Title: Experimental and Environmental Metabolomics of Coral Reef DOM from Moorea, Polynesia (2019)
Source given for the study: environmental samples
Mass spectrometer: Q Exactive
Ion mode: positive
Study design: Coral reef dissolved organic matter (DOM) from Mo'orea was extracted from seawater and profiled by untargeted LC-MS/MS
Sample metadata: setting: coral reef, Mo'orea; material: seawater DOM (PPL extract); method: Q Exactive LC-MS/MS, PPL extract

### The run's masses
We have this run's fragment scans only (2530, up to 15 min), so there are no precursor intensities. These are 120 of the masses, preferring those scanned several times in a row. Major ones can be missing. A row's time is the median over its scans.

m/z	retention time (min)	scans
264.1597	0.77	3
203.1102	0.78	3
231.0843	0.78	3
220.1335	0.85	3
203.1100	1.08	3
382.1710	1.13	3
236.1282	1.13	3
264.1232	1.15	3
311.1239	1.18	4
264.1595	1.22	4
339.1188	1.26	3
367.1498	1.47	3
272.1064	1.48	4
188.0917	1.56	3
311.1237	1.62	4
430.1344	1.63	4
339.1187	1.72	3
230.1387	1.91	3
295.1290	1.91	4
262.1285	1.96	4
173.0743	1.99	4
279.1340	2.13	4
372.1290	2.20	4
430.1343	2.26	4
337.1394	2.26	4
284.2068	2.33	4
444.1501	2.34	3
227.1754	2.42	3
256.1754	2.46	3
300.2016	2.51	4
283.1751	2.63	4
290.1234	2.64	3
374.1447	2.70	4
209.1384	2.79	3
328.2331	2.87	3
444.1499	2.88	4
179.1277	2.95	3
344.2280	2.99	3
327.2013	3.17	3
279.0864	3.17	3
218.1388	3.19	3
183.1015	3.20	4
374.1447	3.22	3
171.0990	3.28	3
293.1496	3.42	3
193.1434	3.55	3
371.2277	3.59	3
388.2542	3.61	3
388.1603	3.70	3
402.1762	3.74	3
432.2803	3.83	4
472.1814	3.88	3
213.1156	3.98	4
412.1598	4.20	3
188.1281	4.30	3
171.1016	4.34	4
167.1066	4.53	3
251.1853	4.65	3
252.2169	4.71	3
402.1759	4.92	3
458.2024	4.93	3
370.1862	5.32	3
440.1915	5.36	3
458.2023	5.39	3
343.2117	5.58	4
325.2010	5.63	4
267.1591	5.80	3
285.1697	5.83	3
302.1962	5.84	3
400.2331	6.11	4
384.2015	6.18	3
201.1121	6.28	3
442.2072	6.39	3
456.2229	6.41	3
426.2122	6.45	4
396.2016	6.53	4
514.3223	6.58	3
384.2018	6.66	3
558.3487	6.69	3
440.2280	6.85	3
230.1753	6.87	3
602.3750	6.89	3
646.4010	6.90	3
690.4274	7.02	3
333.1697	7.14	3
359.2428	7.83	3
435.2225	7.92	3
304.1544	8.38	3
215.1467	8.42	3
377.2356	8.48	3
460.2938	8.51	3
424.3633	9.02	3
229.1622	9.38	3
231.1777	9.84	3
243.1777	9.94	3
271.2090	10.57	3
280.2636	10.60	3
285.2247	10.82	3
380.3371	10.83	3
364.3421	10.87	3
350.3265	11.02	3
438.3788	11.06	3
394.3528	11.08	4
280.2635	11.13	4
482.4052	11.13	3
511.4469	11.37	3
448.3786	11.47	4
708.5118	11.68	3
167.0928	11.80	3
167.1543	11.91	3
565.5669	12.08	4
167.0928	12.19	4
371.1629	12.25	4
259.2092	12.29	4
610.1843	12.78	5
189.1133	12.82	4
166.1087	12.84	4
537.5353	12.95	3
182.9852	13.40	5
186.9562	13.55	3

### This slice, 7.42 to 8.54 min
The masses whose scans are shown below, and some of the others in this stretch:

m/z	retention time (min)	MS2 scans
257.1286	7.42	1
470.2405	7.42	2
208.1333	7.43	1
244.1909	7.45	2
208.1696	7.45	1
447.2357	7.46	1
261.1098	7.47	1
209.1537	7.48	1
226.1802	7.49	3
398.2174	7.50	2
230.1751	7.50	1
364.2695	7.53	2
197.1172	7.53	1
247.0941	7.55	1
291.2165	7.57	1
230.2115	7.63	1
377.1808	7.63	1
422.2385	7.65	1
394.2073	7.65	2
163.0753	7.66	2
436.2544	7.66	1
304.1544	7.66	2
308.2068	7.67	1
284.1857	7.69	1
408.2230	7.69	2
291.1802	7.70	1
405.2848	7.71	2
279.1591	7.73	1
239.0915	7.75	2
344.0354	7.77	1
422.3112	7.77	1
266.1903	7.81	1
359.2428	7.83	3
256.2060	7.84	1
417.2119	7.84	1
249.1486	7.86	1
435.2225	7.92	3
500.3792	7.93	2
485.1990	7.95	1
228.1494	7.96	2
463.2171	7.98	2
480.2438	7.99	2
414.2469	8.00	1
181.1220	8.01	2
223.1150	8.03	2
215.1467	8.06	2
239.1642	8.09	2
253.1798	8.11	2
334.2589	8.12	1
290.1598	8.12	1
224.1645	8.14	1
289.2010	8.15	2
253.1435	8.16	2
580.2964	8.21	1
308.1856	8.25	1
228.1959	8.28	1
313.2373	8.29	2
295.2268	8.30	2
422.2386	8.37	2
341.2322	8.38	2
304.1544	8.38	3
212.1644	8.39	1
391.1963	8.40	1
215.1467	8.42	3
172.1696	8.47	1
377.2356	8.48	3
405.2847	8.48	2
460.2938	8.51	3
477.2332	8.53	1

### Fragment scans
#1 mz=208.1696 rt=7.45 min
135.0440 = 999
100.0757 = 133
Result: Ion formula probably C13H22NO+.

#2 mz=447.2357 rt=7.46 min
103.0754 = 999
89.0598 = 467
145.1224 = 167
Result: C23H36NaO7+; most likely C23H36O7 as [M+Na]+. No structure assigned. Another ion of the same compound would help confirm this. (p = 0.77).
Annotated peaks: 89.0598 C4H9O2+; 103.0754 C5H11O2+; 145.1224 C8H17O2+

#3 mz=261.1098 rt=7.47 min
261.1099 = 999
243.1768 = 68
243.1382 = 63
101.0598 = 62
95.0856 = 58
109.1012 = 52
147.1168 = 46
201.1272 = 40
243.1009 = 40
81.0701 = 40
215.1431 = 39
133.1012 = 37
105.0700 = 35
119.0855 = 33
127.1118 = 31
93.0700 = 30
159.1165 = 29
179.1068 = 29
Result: C13H18NaO4+; most likely C13H18O4 as [M+Na]+. No structure assigned. (p = 0.85).
Annotated peaks: 81.0701 C6H9+; 93.0700 C7H9+; 95.0856 C7H11+; 101.0598 C5H9O2+; 105.0700 C8H9+; 109.1012 C8H13+; 119.0855 C9H11+; 127.1118 C8H15O+; 133.1012 C10H13+; 147.1168 C11H15+; 159.1165 C12H15+; 179.1068 C11H15O2+; 261.1099 precursor

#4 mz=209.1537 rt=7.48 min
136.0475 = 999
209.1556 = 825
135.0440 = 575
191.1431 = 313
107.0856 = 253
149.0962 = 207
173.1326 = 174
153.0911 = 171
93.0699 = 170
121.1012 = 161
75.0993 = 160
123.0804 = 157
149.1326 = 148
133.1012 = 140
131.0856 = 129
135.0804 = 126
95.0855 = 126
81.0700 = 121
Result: C13H21O2+; most likely C13H20O2 as [M+H]+. No structure assigned. (p = 0.94).
Annotated peaks: 81.0700 C6H9+; 93.0699 C7H9+; 95.0855 C7H11+; 107.0856 C8H11+; 121.1012 C9H13+; 123.0804 C8H11O+; 131.0856 C10H11+; 133.1012 C10H13+; 135.0804 C9H11O+; 149.0962 C10H13O+; 149.1326 C11H17+; 153.0911 C9H13O2+; 173.1326 C13H17+; 191.1431 C13H19O+; 209.1556 precursor

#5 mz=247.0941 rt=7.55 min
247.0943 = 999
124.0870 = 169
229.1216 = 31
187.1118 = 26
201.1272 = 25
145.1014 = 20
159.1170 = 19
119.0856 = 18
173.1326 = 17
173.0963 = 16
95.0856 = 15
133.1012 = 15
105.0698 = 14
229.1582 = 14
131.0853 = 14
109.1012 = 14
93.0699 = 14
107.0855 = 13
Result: C12H16NaO4+; most likely C12H16O4 as [M+Na]+. No structure assigned.

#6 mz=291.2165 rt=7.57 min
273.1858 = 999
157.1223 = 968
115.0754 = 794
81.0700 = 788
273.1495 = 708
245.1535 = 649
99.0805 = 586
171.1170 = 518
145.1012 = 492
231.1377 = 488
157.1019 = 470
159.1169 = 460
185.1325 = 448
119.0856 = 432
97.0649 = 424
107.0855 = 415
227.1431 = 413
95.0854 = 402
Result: Ion formula probably C15H31O5+. A better scan would help confirm this. (p = 0.74).
Annotated peaks: 81.0700 C6H9+; 95.0854 C7H11+; 97.0649 C6H9O+; 99.0805 C6H11O+; 107.0855 C8H11+; 115.0754 C6H11O2+; 119.0856 C9H11+; 145.1012 C11H13+; 157.1019 C12H13+; 157.1223 C9H17O2+; 159.1169 C12H15+

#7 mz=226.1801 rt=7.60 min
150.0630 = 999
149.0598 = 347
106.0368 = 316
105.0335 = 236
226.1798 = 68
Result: Elutes with scan 4, and together they fit one molecule, C13H20O2, as [M+H]+ there and [M+NH4]+ here. That would make the ion C13H24NO2+.

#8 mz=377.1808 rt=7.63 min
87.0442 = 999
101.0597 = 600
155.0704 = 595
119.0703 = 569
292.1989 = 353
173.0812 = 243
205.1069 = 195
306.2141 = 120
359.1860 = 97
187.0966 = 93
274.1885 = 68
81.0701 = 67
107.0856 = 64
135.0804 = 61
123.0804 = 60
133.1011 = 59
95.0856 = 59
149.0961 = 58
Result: Ion formula probably C17H29O9+. (p = 0.67).
Annotated peaks: 81.0701 C6H9+; 87.0442 C4H7O2+; 95.0856 C7H11+; 101.0597 C5H9O2+; 107.0856 C8H11+; 119.0703 C5H11O3+; 123.0804 C8H11O+; 133.1011 C10H13+; 135.0804 C9H11O+; 149.0961 C10H13O+; 155.0704 C8H11O3+; 173.0812 C8H13O4+; 187.0966 C9H15O4+; 205.1069 C9H17O5+

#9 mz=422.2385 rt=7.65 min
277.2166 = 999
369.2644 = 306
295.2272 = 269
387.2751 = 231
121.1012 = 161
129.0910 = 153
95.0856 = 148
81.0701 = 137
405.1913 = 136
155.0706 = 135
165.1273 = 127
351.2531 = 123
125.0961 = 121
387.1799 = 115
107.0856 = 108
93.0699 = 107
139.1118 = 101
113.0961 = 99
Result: C19H36NO9+; most likely C19H32O9 as [M+NH4]+. No structure assigned. A better scan would help confirm this. (p = 0.92).
Annotated peaks: 81.0701 C6H9+; 93.0699 C7H9+; 95.0856 C7H11+; 107.0856 C8H11+; 113.0961 C7H13O+; 121.1012 C9H13+; 125.0961 C8H13O+; 129.0910 C7H13O2+; 139.1118 C9H15O+; 155.0706 C8H11O3+; 165.1273 C11H17O+; 277.2166 C18H29O2+; 295.2272 C18H31O3+

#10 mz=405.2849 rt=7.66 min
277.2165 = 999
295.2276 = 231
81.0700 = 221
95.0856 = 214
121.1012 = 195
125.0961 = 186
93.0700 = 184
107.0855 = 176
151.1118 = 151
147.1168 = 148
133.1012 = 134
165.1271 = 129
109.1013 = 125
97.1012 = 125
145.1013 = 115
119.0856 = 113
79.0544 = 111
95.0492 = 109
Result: C21H41O7+; most likely C21H40O7 as [M+H]+. No structure assigned. (p = 0.82).
Annotated peaks: 79.0544 C6H7+; 81.0700 C6H9+; 93.0700 C7H9+; 95.0492 C6H7O+; 95.0856 C7H11+; 97.1012 C7H13+; 107.0855 C8H11+; 109.1013 C8H13+; 119.0856 C9H11+; 121.1012 C9H13+; 125.0961 C8H13O+; 133.1012 C10H13+; 145.1013 C11H13+; 147.1168 C11H15+; 151.1118 C10H15O+; 165.1271 C11H17O+; 277.2165 C18H29O2+; 295.2276 C18H31O3+

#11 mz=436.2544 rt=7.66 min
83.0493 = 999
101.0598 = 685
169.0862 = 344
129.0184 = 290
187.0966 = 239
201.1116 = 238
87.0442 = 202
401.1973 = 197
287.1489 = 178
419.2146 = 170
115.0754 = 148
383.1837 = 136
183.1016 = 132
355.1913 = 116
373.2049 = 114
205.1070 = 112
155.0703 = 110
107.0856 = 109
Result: Likely (AA-BD)2 linear, O=C(O)CCCCC(=O)OCCCCOC(=O)CCCCC(=O)OCCCCO (C20H34O9, [M+NH4]+). A better scan would help confirm this. (p = 0.73).
Candidates for C20H34O9 [M+NH4]+, with the chance of each: (AA-BD)2 linear, O=C(O)CCCCC(=O)OCCCCOC(=O)CCCCC(=O)OCCCCO: 73%; not listed: 27%
Annotated peaks: 83.0493 C5H7O+; 87.0442 C4H7O2+; 101.0598 C5H9O2+ (*CCCCC(=O)O); 107.0856 C8H11+; 115.0754 C6H11O2+; 129.0184 C5H5O4+; 155.0703 C8H11O3+; 169.0862 C9H13O3+; 183.1016 C10H15O3+; 187.0966 C9H15O4+ (*CCCOC(=O)CCCCC(=O)O); 201.1116 C10H17O4+; 205.1070 C9H17O5+; 287.1489 C14H23O6+

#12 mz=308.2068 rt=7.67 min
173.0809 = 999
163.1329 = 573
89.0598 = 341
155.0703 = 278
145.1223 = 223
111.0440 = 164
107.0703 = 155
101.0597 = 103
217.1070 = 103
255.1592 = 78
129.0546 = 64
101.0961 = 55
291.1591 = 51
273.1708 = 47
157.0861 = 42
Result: Composition C14H30NO6+; not identified further. (p = 1.00).
Annotated peaks: 89.0598 C4H9O2+; 101.0597 C5H9O2+; 101.0961 C6H13O+; 107.0703 C4H11O3+; 111.0440 C6H7O2+; 129.0546 C6H9O3+; 145.1223 C8H17O2+; 155.0703 C8H11O3+; 157.0861 C8H13O3+; 163.1329 C8H19O3+; 255.1592 C14H23O4+

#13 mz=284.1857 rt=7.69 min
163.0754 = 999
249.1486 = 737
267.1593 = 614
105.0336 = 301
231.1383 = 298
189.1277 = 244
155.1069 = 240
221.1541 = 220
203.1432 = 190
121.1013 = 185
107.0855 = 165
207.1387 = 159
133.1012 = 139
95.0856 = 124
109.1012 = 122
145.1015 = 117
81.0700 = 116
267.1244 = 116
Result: C15H26NO4+; most likely C15H22O4 as [M+NH4]+. No structure assigned. (p = 0.92).
Annotated peaks: 81.0700 C6H9+; 95.0856 C7H11+; 105.0336 C7H5O+; 107.0855 C8H11+; 109.1012 C8H13+; 121.1013 C9H13+; 133.1012 C10H13+; 145.1015 C11H13+; 155.1069 C9H15O2+; 189.1277 C13H17O+; 203.1432 C14H19O+; 207.1387 C13H19O2+; 221.1541 C14H21O2+; 231.1383 C15H19O2+; 249.1486 C15H21O3+; 267.1593 C15H23O4+

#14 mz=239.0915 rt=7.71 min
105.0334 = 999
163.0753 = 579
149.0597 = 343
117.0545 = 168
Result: C12H15O5+; most likely C12H14O5 as [M+H]+. No structure assigned. (p = 0.92). Class: Benzene and substituted derivatives. A better scan would help confirm this.
Annotated peaks: 105.0334 C7H5O+; 117.0545 C5H9O3+; 149.0597 C9H9O2+; 163.0753 C10H11O2+

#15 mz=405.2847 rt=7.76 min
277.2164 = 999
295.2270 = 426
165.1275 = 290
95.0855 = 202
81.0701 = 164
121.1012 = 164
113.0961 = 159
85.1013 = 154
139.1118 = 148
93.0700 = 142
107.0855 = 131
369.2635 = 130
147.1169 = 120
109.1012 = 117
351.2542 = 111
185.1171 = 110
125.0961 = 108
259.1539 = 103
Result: A weak lead: MG 18:1;O3, C21H40O7, [M+H]+. (p = 0.53).
Annotated peaks: 81.0701 C6H9+; 85.1013 C6H13+; 93.0700 C7H9+; 95.0855 C7H11+; 107.0855 C8H11+; 109.1012 C8H13+; 113.0961 C7H13O+; 121.1012 C9H13+; 125.0961 C8H13O+; 139.1118 C9H15O+; 147.1169 C11H15+; 165.1275 C11H17O+; 185.1171 C10H17O3+; 259.1539 C13H23O5+; 277.2164 C18H29O2+; 295.2270 C18H31O3+; 351.2542 C21H35O4+; 369.2635 C21H37O5+

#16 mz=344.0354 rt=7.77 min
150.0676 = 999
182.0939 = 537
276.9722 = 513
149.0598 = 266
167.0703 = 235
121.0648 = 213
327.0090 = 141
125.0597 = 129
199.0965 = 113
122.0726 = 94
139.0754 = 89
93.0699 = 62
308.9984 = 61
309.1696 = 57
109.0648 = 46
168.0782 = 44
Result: Mass differences fit NH3 to 327.0090. Low-mass fragments fit 139.0754 C8H11O2+, 125.0597 C7H9O2+, 121.0648 C8H9O+, 93.0699 C7H9+. Candidate ion formulas, none certain: C14H15ClNO5S+ 0.37. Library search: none.

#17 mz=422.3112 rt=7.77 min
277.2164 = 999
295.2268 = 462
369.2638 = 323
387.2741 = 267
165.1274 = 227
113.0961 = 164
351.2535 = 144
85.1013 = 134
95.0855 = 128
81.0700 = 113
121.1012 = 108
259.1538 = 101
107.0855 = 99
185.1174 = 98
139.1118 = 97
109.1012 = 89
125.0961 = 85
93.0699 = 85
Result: Comes out with scan 15, and together they fit one molecule, C21H40O7, as [M+H]+ there and [M+NH4]+ here. A weak lead: MG 18:1;O3, C21H40O7, [M+NH4]+. (p = 0.51).
Annotated peaks: 81.0700 C6H9+; 85.1013 C6H13+; 93.0699 C7H9+; 95.0855 C7H11+; 107.0855 C8H11+; 109.1012 C8H13+; 113.0961 C7H13O+; 121.1012 C9H13+; 125.0961 C8H13O+; 139.1118 C9H15O+; 165.1274 C11H17O+; 185.1174 C10H17O3+; 277.2164 C18H29O2+; 295.2268 C18H31O3+; 351.2535 C21H35O4+; 369.2638 C21H37O5+; 387.2741 C21H39O6+

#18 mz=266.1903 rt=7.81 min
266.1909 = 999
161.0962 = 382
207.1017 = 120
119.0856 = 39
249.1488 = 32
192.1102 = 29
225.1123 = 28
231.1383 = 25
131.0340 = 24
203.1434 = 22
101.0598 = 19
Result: Low-mass fragments fit 119.0856 C9H11+. No confident formula. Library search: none.

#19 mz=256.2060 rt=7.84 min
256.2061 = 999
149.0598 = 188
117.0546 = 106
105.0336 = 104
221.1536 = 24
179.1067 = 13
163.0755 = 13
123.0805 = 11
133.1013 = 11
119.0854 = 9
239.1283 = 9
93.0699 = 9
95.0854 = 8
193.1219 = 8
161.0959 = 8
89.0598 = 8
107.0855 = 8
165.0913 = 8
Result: Ion formula probably C18H26N+. May be an in-source fragment.

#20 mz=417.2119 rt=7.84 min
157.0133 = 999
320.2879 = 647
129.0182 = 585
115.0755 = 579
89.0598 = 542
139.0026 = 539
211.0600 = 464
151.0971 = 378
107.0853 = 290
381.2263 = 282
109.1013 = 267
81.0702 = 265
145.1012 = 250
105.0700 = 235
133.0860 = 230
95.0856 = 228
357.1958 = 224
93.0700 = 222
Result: Ion formula probably C20H33O9+. (p = 0.56).
Annotated peaks: 81.0702 C6H9+; 89.0598 C4H9O2+; 93.0700 C7H9+; 95.0856 C7H11+; 105.0700 C8H9+; 107.0853 C8H11+; 109.1013 C8H13+; 115.0755 C6H11O2+; 129.0182 C5H5O4+; 133.0860 C6H13O3+; 145.1012 C11H13+; 151.0971 C6H15O4+; 157.0133 C6H5O5+; 211.0600 C10H11O5+

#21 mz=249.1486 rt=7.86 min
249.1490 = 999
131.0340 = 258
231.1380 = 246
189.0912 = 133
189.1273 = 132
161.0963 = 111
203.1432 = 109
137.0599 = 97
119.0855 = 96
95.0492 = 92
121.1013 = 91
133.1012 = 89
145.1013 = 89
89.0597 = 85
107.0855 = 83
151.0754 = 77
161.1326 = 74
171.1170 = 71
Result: C15H21O3+; most likely C15H20O3 as [M+H]+. No structure assigned. (p = 0.85).
Candidates for C15H20O3 [M+H]+, with the chance of each: parthenolide, C=C1C(=O)OC2C1CCC(C)=CCCC1(C)OC21: 16%; not listed: 84%
Annotated peaks: 95.0492 C6H7O+; 107.0855 C8H11+; 119.0855 C9H11+; 121.1013 C9H13+; 133.1012 C10H13+; 137.0599 C8H9O2+; 145.1013 C11H13+; 151.0754 C9H11O2+; 161.0963 C11H13O+; 161.1326 C12H17+; 171.1170 C13H15+; 189.0912 C12H13O2+; 189.1273 C13H17O+; 203.1432 C14H19O+; 231.1380 C15H19O2+; 249.1490 precursor

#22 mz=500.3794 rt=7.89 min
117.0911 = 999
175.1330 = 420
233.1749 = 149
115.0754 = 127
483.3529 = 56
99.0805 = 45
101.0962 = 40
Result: Likely PPG (8), CC(O)COC(C)COC(C)COC(C)COC(C)COC(C)COC(C)COC(C)CO (C24H50O9, [M+NH4]+). (p = 0.77). Class: Organooxygen compounds.
Candidates for C24H50O9 [M+NH4]+, with the chance of each: PPG (8), CC(O)COC(C)COC(C)COC(C)COC(C)COC(C)COC(C)COC(C)CO: 77%; OCCCOCCCOCCCOCCCOCCCOCCCOCCCOCCCO: 5%; CC(O)COC(C)COC(C)COC(C)COCC(C)OCC(C)OCC(C)OCC(C)O: 4%; not listed: 14%
Annotated peaks: 99.0805 C6H11O+; 101.0962 C6H13O+; 115.0754 C6H11O2+; 117.0911 C6H13O2+; 175.1330 C9H19O3+; 233.1749 C12H25O4+; 483.3529 C24H51O9+

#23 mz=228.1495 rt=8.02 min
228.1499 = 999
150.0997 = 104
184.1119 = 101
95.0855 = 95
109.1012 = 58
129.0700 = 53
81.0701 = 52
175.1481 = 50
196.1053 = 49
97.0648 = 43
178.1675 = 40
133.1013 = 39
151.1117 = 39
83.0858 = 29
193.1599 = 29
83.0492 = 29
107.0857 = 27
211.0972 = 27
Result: Ion formula probably C14H18N3+.

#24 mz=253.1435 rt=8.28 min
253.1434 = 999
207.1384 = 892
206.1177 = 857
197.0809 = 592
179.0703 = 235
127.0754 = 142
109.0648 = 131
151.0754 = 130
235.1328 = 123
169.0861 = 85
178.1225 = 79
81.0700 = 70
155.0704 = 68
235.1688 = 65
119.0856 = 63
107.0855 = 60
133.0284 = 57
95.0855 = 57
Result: C14H21O4+; most likely C14H20O4 as [M+H]+. No structure assigned. (p = 0.89).
Annotated peaks: 81.0700 C6H9+; 95.0855 C7H11+; 107.0855 C8H11+; 109.0648 C7H9O+; 119.0856 C9H11+; 127.0754 C7H11O2+; 133.0284 C8H5O2+; 151.0754 C9H11O2+; 155.0704 C8H11O3+; 169.0861 C9H13O3+; 179.0703 C10H11O3+; 197.0809 C10H13O4+; 207.1384 C13H19O2+; 235.1328 C14H19O3+; 253.1434 precursor

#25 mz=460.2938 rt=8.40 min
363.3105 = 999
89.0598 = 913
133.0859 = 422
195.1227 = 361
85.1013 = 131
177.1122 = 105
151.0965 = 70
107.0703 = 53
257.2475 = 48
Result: Likely CCCCCCCCCCCCOCCOCCOCCOCCOS(=O)(=O)O or a close isomer (C20H42O8S, [M+NH4]+). (p = 0.75). Class: Organic sulfuric acids and derivatives.
Annotated peaks: 85.1013 C6H13+; 89.0598 C4H9O2+; 107.0703 C4H11O3+; 133.0859 C6H13O3+; 151.0965 C6H15O4+; 177.1122 C8H17O4+; 195.1227 C8H19O5+; 257.2475 C16H33O2+; 363.3105 C20H43O5+

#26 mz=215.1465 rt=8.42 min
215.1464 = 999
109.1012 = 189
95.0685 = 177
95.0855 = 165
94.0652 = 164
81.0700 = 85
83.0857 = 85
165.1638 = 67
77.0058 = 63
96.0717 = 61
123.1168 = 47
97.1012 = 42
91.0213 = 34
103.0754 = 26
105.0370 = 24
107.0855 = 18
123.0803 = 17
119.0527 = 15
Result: Ion formula probably C12H23OS+. (p = 0.64).
Annotated peaks: 77.0058 C2H5OS+; 81.0700 C6H9+; 83.0857 C6H11+; 91.0213 C3H7OS+; 95.0855 C7H11+; 97.1012 C7H13+; 105.0370 C4H9OS+; 107.0855 C8H11+; 109.1012 C8H13+; 119.0527 C5H11OS+; 123.0803 C8H11O+; 123.1168 C9H15+; 165.1638 C12H21+; 215.1464 precursor

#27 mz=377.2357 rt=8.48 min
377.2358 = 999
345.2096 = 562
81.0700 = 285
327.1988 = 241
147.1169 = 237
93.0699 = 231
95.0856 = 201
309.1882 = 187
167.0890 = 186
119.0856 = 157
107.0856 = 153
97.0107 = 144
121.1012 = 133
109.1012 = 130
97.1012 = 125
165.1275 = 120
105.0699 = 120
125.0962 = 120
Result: Mass differences fit CH4O to 345.2096. Candidate ion formulas, none certain: C19H37O5S+ 0.67. If right, neutral C19H36O5S, [M+H]+. If C19H37O5S+: fragments: 345.2096 C18H33O4S+, 327.1988 C18H31O3S+, 309.1882 C18H29O2S+, 167.0890 C10H15S+, 165.1275 C11H17O+, 147.1169 C11H15+, 125.0962 C8H13O+, 121.1012 C9H13+, 119.0856 C9H11+, 109.1012 C8H13+, 107.0856 C8H11+, 105.0699 C8H9+, 97.1012 C7H13+, 97.0107 C5H5S+, 95.0856 C7H11+, 93.0699 C7H9+, 81.0700 C6H9+. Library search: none.

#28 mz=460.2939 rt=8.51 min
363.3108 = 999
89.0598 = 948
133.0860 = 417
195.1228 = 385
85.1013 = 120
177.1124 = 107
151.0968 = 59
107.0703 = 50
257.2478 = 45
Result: Likely CCCCCCCCCCCCOCCOCCOCCOCCOS(=O)(=O)O or a close isomer (C20H42O8S, [M+NH4]+). (p = 0.75). Class: Organic sulfuric acids and derivatives.
Annotated peaks: 85.1013 C6H13+; 89.0598 C4H9O2+; 107.0703 C4H11O3+; 133.0860 C6H13O3+; 151.0968 C6H15O4+; 177.1124 C8H17O4+; 195.1228 C8H19O5+; 257.2478 C16H33O2+; 363.3108 C20H43O5+

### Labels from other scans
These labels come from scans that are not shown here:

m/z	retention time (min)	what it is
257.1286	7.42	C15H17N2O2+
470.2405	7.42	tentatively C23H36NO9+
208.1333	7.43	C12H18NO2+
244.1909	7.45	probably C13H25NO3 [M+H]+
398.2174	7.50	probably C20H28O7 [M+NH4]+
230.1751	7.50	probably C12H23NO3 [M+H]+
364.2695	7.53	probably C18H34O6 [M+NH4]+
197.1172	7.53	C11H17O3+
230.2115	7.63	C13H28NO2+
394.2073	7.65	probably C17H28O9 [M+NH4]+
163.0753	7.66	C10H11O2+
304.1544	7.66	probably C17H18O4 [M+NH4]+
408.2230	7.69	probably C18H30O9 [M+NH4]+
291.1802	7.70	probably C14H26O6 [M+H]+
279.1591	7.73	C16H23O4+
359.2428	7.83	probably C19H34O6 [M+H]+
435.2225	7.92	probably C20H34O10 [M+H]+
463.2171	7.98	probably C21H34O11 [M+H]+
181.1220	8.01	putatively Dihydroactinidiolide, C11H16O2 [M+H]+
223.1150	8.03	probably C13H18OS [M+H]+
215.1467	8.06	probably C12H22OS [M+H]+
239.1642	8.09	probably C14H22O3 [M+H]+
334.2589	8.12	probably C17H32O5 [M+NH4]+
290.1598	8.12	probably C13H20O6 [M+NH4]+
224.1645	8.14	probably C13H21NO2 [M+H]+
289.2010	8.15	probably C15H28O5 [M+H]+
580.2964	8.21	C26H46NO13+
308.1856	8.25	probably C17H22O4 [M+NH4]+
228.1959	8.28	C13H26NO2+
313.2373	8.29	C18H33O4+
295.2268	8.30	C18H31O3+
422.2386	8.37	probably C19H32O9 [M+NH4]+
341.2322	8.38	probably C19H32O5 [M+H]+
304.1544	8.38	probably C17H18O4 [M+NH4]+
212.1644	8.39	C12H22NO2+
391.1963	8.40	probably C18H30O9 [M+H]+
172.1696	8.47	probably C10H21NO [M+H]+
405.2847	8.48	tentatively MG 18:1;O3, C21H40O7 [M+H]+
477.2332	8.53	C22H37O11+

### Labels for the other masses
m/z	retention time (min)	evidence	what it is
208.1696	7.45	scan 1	tentatively C13H22NO+
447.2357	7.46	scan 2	probably C23H36O7 [M+Na]+
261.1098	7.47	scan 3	probably C13H18O4 [M+Na]+
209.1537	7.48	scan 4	probably C13H20O2 [M+H]+
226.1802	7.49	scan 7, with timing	probably [M+NH4]+ of the molecule that gives 209.1537 (C13H20O2)
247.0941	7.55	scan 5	probably C12H16O4 [M+Na]+
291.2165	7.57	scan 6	tentatively C15H31O5+
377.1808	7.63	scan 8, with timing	probably [M+H]+ of the molecule that gives 394.2073 (C17H28O9)
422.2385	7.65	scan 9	probably C19H32O9 [M+NH4]+
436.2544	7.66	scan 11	likely (AA-BD)2 linear, C20H34O9 [M+NH4]+, usually a lab contaminant
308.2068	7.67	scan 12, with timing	probably [M+NH4]+ of the molecule that gives 291.1802 (C14H26O6)
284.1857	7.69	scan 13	probably C15H22O4 [M+NH4]+
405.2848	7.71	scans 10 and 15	tentatively MG 18:1;O3, C21H40O7 [M+H]+
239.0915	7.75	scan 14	probably C12H14O5 [M+H]+
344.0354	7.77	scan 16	no label
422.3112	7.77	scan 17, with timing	probably [M+NH4]+ of the molecule that gives 405.2848 (tentatively MG 18:1;O3)
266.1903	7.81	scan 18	no label
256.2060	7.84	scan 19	tentatively C18H26N+
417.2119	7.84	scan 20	tentatively C20H33O9+
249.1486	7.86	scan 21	probably C15H20O3 [M+H]+
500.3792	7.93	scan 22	likely PPG (8), C24H50O9 [M+NH4]+, usually a lab contaminant
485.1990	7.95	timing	probably [M+Na]+ of the molecule that gives 463.2171 (C21H34O11)
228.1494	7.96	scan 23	tentatively C14H18N3+
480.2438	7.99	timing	probably [M+NH4]+ of the molecule that gives 463.2171 (C21H34O11)
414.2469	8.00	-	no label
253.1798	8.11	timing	probably [M+H-2H2O]+ of the molecule that gives 289.2010 (C15H28O5)
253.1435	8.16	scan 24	probably C14H20O4 [M+H]+
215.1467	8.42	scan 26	tentatively C12H23OS+
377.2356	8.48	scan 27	no label
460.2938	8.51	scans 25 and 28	likely CCCCCCCCCCCCOCCOCCOCCOCCOS(=O)(=O)O or an isomer, C20H42O8S [M+NH4]+, usually a lab contaminant

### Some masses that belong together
- At 7.48 min, 2 masses probably come from one molecule, C13H20O2: 209.1537 [M+H]+ and 226.1802 [M+NH4]+.
- At 7.65 min, 2 masses probably come from one molecule, C17H28O9: 394.2073 [M+NH4]+ and 377.1808 [M+H]+.
- At 7.70 min, 2 masses probably come from one molecule, C14H26O6: 291.1802 [M+H]+ and 308.2068 [M+NH4]+.
- At 7.71 min, 2 masses probably come from one molecule, tentatively MG 18:1;O3 (C21H40O7): 405.2848 [M+H]+ and 422.3112 [M+NH4]+.
- At 7.98 min, 3 masses probably come from one molecule, C21H34O11: 463.2171 [M+H]+, 485.1990 [M+Na]+ and 480.2438 [M+NH4]+.
- At 8.15 min, 2 masses probably come from one molecule, C15H28O5: 289.2010 [M+H]+ and 253.1798 [M+H-2H2O]+.